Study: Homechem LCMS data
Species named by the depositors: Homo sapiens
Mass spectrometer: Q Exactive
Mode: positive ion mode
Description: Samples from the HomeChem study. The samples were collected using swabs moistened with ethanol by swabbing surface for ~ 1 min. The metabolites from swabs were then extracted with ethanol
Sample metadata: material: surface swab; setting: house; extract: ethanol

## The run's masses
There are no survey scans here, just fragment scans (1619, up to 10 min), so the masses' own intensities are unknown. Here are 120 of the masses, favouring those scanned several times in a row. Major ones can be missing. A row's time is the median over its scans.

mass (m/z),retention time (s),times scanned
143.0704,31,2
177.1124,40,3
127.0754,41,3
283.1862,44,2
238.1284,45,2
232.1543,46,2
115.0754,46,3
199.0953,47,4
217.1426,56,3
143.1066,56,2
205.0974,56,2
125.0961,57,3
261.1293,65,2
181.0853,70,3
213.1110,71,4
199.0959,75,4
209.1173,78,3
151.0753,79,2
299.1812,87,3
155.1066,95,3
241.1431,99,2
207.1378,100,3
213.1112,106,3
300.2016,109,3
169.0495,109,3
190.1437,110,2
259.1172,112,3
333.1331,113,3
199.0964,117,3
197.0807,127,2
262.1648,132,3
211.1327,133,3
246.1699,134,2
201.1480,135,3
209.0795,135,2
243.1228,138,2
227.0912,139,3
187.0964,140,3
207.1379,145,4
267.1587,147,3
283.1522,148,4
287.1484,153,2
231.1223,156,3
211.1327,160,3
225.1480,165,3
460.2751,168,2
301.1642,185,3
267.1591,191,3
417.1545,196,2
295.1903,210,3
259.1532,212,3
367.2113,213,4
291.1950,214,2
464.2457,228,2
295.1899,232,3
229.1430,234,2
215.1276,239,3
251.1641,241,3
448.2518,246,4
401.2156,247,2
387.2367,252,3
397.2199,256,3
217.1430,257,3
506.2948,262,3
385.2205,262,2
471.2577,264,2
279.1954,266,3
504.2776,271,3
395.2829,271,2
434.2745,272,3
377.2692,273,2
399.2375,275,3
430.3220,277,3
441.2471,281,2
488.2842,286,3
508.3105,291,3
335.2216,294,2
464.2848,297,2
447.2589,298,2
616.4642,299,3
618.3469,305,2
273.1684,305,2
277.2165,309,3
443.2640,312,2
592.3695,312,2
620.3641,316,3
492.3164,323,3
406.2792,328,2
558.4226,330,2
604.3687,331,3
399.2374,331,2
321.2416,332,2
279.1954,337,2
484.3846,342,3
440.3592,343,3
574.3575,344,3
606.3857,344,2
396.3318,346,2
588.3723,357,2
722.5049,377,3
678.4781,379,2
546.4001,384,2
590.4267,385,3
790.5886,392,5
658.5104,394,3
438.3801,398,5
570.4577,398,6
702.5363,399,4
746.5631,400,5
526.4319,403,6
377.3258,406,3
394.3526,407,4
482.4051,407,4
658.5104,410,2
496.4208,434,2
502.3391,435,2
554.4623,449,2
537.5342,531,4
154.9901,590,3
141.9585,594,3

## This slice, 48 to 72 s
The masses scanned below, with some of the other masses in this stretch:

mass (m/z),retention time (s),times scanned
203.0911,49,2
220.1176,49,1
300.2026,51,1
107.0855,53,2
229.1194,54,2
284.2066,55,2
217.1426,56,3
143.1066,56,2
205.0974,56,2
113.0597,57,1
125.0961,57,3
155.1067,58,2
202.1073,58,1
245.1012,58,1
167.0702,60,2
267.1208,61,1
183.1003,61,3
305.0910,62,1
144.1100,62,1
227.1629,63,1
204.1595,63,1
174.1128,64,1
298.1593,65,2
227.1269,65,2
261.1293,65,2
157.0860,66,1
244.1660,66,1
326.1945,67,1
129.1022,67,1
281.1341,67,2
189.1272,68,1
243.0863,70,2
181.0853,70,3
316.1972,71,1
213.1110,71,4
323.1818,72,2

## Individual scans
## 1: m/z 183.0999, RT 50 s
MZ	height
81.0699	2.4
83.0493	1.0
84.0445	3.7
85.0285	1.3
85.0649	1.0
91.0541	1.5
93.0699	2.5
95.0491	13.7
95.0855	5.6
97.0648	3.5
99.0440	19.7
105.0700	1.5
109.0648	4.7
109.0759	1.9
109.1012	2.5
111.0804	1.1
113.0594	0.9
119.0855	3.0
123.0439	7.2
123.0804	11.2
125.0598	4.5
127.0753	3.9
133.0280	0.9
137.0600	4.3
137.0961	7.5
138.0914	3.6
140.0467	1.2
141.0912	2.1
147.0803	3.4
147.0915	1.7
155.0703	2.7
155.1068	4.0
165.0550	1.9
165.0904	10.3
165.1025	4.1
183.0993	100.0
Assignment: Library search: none. Formula: undetermined. Losses from the precursor: H2O to 165.0904. Low-mass fragments fit 155.1068 C9H15O2+, 155.0703 C8H11O3+, 141.0912 C8H13O2+, 138.0914 C8H12NO+, 137.0961 C9H13O+, 137.0600 C8H9O2+, 127.0753 C7H11O2+, 125.0598 C7H9O2+, 123.0804 C8H11O+, 123.0439 C7H7O2+, 119.0855 C9H11+, 111.0804 C7H11O+, 109.1012 C8H13+, 109.0759 C6H9N2+, 109.0648 C7H9O+, 105.0700 C8H9+, 99.0440 C5H7O2+, 97.0648 C6H9O+, 95.0855 C7H11+, 95.0491 C6H7O+, 93.0699 C7H9+, 91.0541 C7H7+, 85.0649 C5H9O+, 85.0285 C4H5O2+, 83.0493 C5H7O+, 81.0699 C6H9+.

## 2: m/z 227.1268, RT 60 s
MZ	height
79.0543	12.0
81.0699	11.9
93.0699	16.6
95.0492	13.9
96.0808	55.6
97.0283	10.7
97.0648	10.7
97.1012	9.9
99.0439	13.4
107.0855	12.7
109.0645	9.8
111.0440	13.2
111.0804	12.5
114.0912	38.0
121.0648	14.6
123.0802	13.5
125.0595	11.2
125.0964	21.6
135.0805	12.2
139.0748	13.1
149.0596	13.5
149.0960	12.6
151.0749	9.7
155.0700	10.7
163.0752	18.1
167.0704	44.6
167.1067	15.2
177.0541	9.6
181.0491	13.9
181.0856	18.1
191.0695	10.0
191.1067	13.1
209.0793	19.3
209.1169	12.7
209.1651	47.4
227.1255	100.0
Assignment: Best ion formula, uncertain: C12H19O4+. This scan alone may not settle the call. (p = 0.74).
Fragment ions:
- 79.0543 C6H7+
- 81.0699 C6H9+
- 93.0699 C7H9+
- 95.0492 C6H7O+
- 97.0283 C5H5O2+
- 97.0648 C6H9O+
- 97.1012 C7H13+
- 99.0439 C5H7O2+
- 107.0855 C8H11+
- 109.0645 C7H9O+
- 111.0440 C6H7O2+
- 111.0804 C7H11O+
- 121.0648 C8H9O+
- 123.0802 C8H11O+
- 125.0595 C7H9O2+
- 125.0964 C8H13O+
- 135.0805 C9H11O+ (C3H8O3 lost)
- 139.0748 C8H11O2+ (C4H8O2 lost)
- 149.0596 C9H9O2+
- 149.0960 C10H13O+ (C2H6O3 lost)
- 151.0749 C9H11O2+ (C3H8O2 lost)
- 155.0700 C8H11O3+ (C4H8O lost)
- 163.0752 C10H11O2+
- 167.0704 C9H11O3+ (C3H8O lost)
- 167.1067 C10H15O2+ (C2H4O2 lost)
- 181.0856 C10H13O3+ (C2H6O lost)
- 191.1067 C12H15O2+ (2 H2O lost)
- 209.1169 C12H17O3+ (H2O lost)
- 227.1255 C12H19O4+ precursor

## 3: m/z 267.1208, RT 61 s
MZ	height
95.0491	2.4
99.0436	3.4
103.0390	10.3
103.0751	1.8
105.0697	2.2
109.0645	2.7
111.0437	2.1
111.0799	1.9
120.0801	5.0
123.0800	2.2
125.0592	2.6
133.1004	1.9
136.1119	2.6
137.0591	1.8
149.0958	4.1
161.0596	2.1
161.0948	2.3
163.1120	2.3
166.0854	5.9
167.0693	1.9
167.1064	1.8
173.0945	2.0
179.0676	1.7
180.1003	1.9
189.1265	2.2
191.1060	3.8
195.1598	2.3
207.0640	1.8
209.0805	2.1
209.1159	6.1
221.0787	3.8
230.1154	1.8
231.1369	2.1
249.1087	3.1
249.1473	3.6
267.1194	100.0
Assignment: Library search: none. Formula: undetermined. Losses from the precursor: C2H6O to 221.0787. Low-mass fragments fit 149.0958 C10H13O+, 136.1119 C9H14N+, 120.0801 C8H10N+, 111.0437 C6H7O2+, 109.0645 C7H9O+, 105.0697 C8H9+, 103.0751 C5H11O2+, 103.0390 C4H7O3+, 95.0491 C6H7O+.

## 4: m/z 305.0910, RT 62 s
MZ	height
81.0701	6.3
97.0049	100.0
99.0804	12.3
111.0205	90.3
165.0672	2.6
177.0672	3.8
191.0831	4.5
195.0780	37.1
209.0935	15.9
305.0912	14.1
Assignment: Best ion formula, uncertain: C9H23O7P2+. (p = 0.89). Class: Organic phosphonic acids and derivatives.
Fragment ions:
- 81.0701 C6H9+
- 97.0049 CH6O3P+
- 99.0804 C6H11O+
- 111.0205 C2H8O3P+
- 191.0831 C8H16O3P+
- 195.0780 C7H16O4P+
- 209.0935 C8H18O4P+ (CH5O3P lost)
- 305.0912 C9H23O7P2+ precursor

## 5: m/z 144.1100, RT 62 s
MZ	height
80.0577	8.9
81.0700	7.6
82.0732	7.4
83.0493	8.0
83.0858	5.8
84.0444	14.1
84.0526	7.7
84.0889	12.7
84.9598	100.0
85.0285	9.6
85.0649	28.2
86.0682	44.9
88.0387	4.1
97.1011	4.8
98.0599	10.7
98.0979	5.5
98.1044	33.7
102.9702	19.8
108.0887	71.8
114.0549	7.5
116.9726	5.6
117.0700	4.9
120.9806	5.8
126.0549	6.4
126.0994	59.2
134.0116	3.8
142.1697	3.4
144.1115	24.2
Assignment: The ion is C8H15O2+. The selected precursor is its M+1 isotope peak.

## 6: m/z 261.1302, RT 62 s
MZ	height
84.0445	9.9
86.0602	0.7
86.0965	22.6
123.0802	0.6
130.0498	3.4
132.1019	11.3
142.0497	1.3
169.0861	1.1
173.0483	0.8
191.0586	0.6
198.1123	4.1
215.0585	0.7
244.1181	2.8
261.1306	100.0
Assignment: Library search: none. Formula: undetermined. Low-mass fragments fit 132.1019 C6H14NO2+.

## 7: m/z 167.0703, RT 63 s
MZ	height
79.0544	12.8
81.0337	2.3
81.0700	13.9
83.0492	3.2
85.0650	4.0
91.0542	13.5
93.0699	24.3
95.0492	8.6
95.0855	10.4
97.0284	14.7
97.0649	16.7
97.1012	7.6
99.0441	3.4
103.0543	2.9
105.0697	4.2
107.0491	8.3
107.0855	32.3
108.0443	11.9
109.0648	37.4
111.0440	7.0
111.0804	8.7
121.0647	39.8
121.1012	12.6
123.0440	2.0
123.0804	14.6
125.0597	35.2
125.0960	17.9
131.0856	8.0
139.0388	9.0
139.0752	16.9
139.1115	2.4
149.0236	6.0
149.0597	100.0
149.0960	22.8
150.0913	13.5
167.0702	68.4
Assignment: The ion is C9H11O3+. (p = 1.00).
Fragment ions:
- 79.0544 C6H7+ (C3H4O3 lost)
- 81.0700 C6H9+ (C3H2O3 lost)
- 91.0542 C7H7+ (C2H4O3 lost)
- 93.0699 C7H9+ (C2H2O3 lost)
- 95.0492 C6H7O+ (C3H4O2 lost)
- 95.0855 C7H11+ (C2O3 lost)
- 97.0284 C5H5O2+ (C4H6O lost)
- 97.0649 C6H9O+ (C3H2O2 lost)
- 105.0697 C8H9+ (CH2O3 lost)
- 107.0491 C7H7O+ (C2H4O2 lost)
- 109.0648 C7H9O+ (C2H2O2 lost)
- 111.0440 C6H7O2+ (C3H4O lost)
- 111.0804 C7H11O+ (C2O2 lost)
- 121.0647 C8H9O+ (CH2O2 lost)
- 123.0804 C8H11O+ (CO2 lost)
- 125.0597 C7H9O2+ (C2H2O lost)
- 139.0388 C7H7O3+ (C2H4 lost)
- 139.0752 C8H11O2+ (CO lost)
- 149.0597 C9H9O2+ (H2O lost)
- 167.0702 C9H11O3+ precursor

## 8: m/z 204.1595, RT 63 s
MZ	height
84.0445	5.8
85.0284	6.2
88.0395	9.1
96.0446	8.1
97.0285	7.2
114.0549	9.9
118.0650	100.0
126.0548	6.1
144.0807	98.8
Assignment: Best ion formula, uncertain: C10H22NO3+.

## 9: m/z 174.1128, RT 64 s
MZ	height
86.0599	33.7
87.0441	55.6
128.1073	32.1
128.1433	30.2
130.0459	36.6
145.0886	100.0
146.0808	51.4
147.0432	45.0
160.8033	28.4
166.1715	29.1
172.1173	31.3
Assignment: Best ion formula, uncertain: C8H16NO3+.

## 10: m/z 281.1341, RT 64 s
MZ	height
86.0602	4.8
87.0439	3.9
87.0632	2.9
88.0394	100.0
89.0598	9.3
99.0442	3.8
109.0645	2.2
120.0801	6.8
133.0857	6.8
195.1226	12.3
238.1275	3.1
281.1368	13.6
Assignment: Ion C10H21N2O7+, likely [M+H]+ of C10H20N2O7; structure open. (p = 0.95). Class: Carboxylic acids and derivatives.
Fragment ions:
- 86.0602 C4H8NO+
- 88.0394 C3H6NO2+
- 89.0598 C4H9O2+
- 120.0801 C8H10N+
- 133.0857 C6H13O3+
- 195.1226 C8H19O5+ (C2H2N2O2 lost)
- 281.1368 C10H21N2O7+ precursor
Possible structures for C10H20N2O7 [M+H]+ (probability):
- 2-[2-[2-(2-carbamoyloxyethoxy)ethoxy]ethoxy]ethyl carbamate, NC(=O)OCCOCCOCCOCCOC(N)=O, p=0.35
- NC(=O)NC(=O)OCCOCCOCCOCCO (in silico), p=0.12
- not listed, p=0.53

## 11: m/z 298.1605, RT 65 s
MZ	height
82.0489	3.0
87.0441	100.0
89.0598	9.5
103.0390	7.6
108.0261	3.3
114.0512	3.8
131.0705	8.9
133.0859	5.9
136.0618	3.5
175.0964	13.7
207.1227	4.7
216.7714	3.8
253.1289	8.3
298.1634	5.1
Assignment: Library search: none. Formula: undetermined. Low-mass fragments fit 133.0859 C6H13O3+, 131.0705 C6H11O3+, 103.0390 C4H7O3+, 89.0598 C4H9O2+, 87.0441 C4H7O2+.

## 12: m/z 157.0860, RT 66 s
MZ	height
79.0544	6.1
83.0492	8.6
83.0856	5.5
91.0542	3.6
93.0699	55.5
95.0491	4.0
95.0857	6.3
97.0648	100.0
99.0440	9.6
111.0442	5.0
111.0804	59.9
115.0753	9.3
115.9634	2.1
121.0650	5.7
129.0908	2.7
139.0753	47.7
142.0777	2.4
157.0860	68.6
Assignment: Ion C8H13O3+, likely [M+H]+ of C8H12O3; structure open. (p = 0.92). Class: Lactones.
Fragment ions:
- 79.0544 C6H7+ (C2H6O3 lost)
- 83.0492 C5H7O+ (C3H6O2 lost)
- 83.0856 C6H11+ (C2H2O3 lost)
- 93.0699 C7H9+ (CH2O2 + H2O lost)
- 95.0857 C7H11+ (CH2O3 lost)
- 97.0648 C6H9O+ (C2H4O2 lost)
- 99.0440 C5H7O2+ (C3H6O lost)
- 111.0442 C6H7O2+ (C2H6O lost)
- 111.0804 C7H11O+ (CH2O2 lost)
- 115.0753 C6H11O2+ (C2H2O lost)
- 121.0650 C8H9O+ (2 H2O lost)
- 139.0753 C8H11O2+ (H2O lost)
- 157.0860 C8H13O3+ precursor
Possible structures for C8H12O3 [M+H]+ (probability):
- 4-(3-oxobutyl)oxolan-2-one, CC(=O)CCC1COC(=O)C1, p=0.14
- 5-(3-oxobutyl)oxolan-2-one, CC(=O)CCC1CCC(=O)O1, p=0.07
- 5,5-dimethyl-3,3a,6,6a-tetrahydrofuro[3,2-b]furan-2-one, CC1(C)CC2OC(=O)CC2O1, p=0.06
- not listed, p=0.73

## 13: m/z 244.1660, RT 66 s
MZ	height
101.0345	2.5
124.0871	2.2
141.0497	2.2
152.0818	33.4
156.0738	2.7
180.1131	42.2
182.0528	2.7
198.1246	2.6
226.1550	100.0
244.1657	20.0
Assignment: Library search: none. Ranked ion formulas (unconfirmed): C11H22N3O3+, score 0.60. The first would be C11H21N3O3 as [M+H]+. Under C11H22N3O3+: assigned ions: 226.1550 C11H20N3O2+, 180.1131 C9H14N3O+. Losses from the precursor: H2O to 226.1550.

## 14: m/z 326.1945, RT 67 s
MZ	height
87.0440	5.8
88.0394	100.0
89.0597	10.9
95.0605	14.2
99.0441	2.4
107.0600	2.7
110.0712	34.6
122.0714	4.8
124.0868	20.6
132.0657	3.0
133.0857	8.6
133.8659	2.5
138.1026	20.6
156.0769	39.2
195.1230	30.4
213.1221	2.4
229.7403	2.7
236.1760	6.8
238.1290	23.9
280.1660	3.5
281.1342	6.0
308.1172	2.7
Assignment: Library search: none. Formula: undetermined. Low-mass fragments fit 138.1026 C7H12N3+, 133.0857 C6H13O3+, 124.0868 C6H10N3+, 110.0712 C5H8N3+, 95.0605 C5H7N2+, 89.0597 C4H9O2+, 88.0394 C3H6NO2+, 87.0440 C4H7O2+.

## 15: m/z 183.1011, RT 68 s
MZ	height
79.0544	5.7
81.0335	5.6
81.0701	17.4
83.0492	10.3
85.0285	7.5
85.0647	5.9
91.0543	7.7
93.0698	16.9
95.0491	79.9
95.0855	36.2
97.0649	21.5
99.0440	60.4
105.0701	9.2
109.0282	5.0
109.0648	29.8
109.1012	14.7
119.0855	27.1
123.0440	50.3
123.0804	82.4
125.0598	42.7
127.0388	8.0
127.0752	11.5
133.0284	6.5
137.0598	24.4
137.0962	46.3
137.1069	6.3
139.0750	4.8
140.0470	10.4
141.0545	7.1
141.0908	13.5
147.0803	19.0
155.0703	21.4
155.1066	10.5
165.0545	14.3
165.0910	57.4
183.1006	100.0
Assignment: The ion is C10H15O3+. (p = 1.00).
Fragment ions:
- 79.0544 C6H7+
- 81.0335 C5H5O+
- 81.0701 C6H9+
- 83.0492 C5H7O+
- 85.0285 C4H5O2+ (C6H10O lost)
- 85.0647 C5H9O+ (C5H6O2 lost)
- 91.0543 C7H7+ (C3H8O3 lost)
- 93.0698 C7H9+ (C3H6O3 lost)
- 95.0491 C6H7O+ (C4H8O2 lost)
- 95.0855 C7H11+ (C3H4O3 lost)
- 97.0649 C6H9O+ (C4H6O2 lost)
- 99.0440 C5H7O2+ (C5H8O lost)
- 105.0701 C8H9+ (C2H6O3 lost)
- 109.0282 C6H5O2+ (C4H10O lost)
- 109.0648 C7H9O+ (C3H6O2 lost)
- 109.1012 C8H13+ (C2H2O3 lost)
- 119.0855 C9H11+ (CH2O2 + H2O lost)
- 123.0440 C7H7O2+ (C3H8O lost)
- 123.0804 C8H11O+ (C2H4O2 lost)
- 125.0598 C7H9O2+ (C3H6O lost)
- 127.0388 C6H7O3+ (C4H8 lost)
- 127.0752 C7H11O2+ (C3H4O lost)
- 137.0598 C8H9O2+ (C2H6O lost)
- 137.0962 C9H13O+ (CH2O2 lost)
- 139.0750 C8H11O2+ (C2H4O lost)
- 140.0470 C7H8O3+•
- 141.0545 C7H9O3+ (C3H6 lost)
- 141.0908 C8H13O2+ (C2H2O lost)
- 147.0803 C10H11O+ (2 H2O lost)
- 155.0703 C8H11O3+ (C2H4 lost)
- 155.1066 C9H15O2+ (CO lost)
- 165.0910 C10H13O2+ (H2O lost)
- 183.1006 C10H15O3+ precursor

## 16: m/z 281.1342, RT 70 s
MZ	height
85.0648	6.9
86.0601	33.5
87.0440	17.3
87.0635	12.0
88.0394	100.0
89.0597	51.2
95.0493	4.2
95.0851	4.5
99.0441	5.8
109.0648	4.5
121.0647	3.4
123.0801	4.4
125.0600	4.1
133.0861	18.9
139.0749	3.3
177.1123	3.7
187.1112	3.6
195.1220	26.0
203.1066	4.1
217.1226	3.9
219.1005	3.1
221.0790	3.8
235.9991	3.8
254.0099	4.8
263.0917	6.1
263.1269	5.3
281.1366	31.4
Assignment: The ion is C10H21N2O7+. (p = 0.97). Class: Carboxylic acids and derivatives.
Fragment ions:
- 85.0648 C5H9O+
- 86.0601 C4H8NO+
- 87.0440 C4H7O2+
- 88.0394 C3H6NO2+
- 89.0597 C4H9O2+
- 95.0493 C6H7O+
- 95.0851 C7H11+
- 99.0441 C5H7O2+
- 109.0648 C7H9O+
- 123.0801 C8H11O+
- 125.0600 C7H9O2+
- 133.0861 C6H13O3+
- 195.1220 C8H19O5+ (C2H2N2O2 lost)
- 281.1366 C10H21N2O7+ precursor

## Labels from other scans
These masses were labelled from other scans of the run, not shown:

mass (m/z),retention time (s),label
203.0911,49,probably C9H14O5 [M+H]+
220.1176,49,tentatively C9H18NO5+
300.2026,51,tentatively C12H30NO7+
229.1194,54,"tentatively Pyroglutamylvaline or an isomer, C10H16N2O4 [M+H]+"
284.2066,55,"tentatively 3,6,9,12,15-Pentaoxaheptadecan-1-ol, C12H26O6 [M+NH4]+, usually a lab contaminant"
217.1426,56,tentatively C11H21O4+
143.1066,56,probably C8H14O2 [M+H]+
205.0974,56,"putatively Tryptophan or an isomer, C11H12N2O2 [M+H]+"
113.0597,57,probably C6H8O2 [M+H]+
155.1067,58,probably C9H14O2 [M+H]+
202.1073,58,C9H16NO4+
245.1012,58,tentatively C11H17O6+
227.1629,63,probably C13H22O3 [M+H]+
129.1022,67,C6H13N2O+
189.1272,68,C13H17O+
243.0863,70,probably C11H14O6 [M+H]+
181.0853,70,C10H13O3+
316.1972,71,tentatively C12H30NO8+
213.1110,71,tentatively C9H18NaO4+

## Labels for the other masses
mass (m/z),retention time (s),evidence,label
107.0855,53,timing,probably [M+H-2H2O]+ of the molecule that gives 143.1066 (C8H14O2)
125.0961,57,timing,probably [M+H-H2O]+ of the molecule that gives 143.1066 (C8H14O2)
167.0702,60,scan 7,C9H11O3+
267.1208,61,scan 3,not assigned
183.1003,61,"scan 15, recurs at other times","C10H15O3+ (perhaps background, or a peak's tail)"
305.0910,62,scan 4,tentatively C9H23O7P2+
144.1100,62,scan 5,perhaps an isotope peak of C8H15O2+
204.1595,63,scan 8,tentatively C10H22NO3+
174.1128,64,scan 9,tentatively C8H16NO3+
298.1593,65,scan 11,not assigned
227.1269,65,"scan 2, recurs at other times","tentatively C12H19O4+ (perhaps background, or a peak's tail)"
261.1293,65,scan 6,not assigned
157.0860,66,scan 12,probably C8H12O3 [M+H]+
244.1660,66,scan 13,not assigned
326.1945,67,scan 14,not assigned
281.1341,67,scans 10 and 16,probably C10H20N2O7 [M+H]+
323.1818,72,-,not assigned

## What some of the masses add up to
- At 56 s, 3 masses probably come from one molecule, C8H14O2: 143.1066 [M+H]+, 125.0961 [M+H-H2O]+ and 107.0855 [M+H-2H2O]+.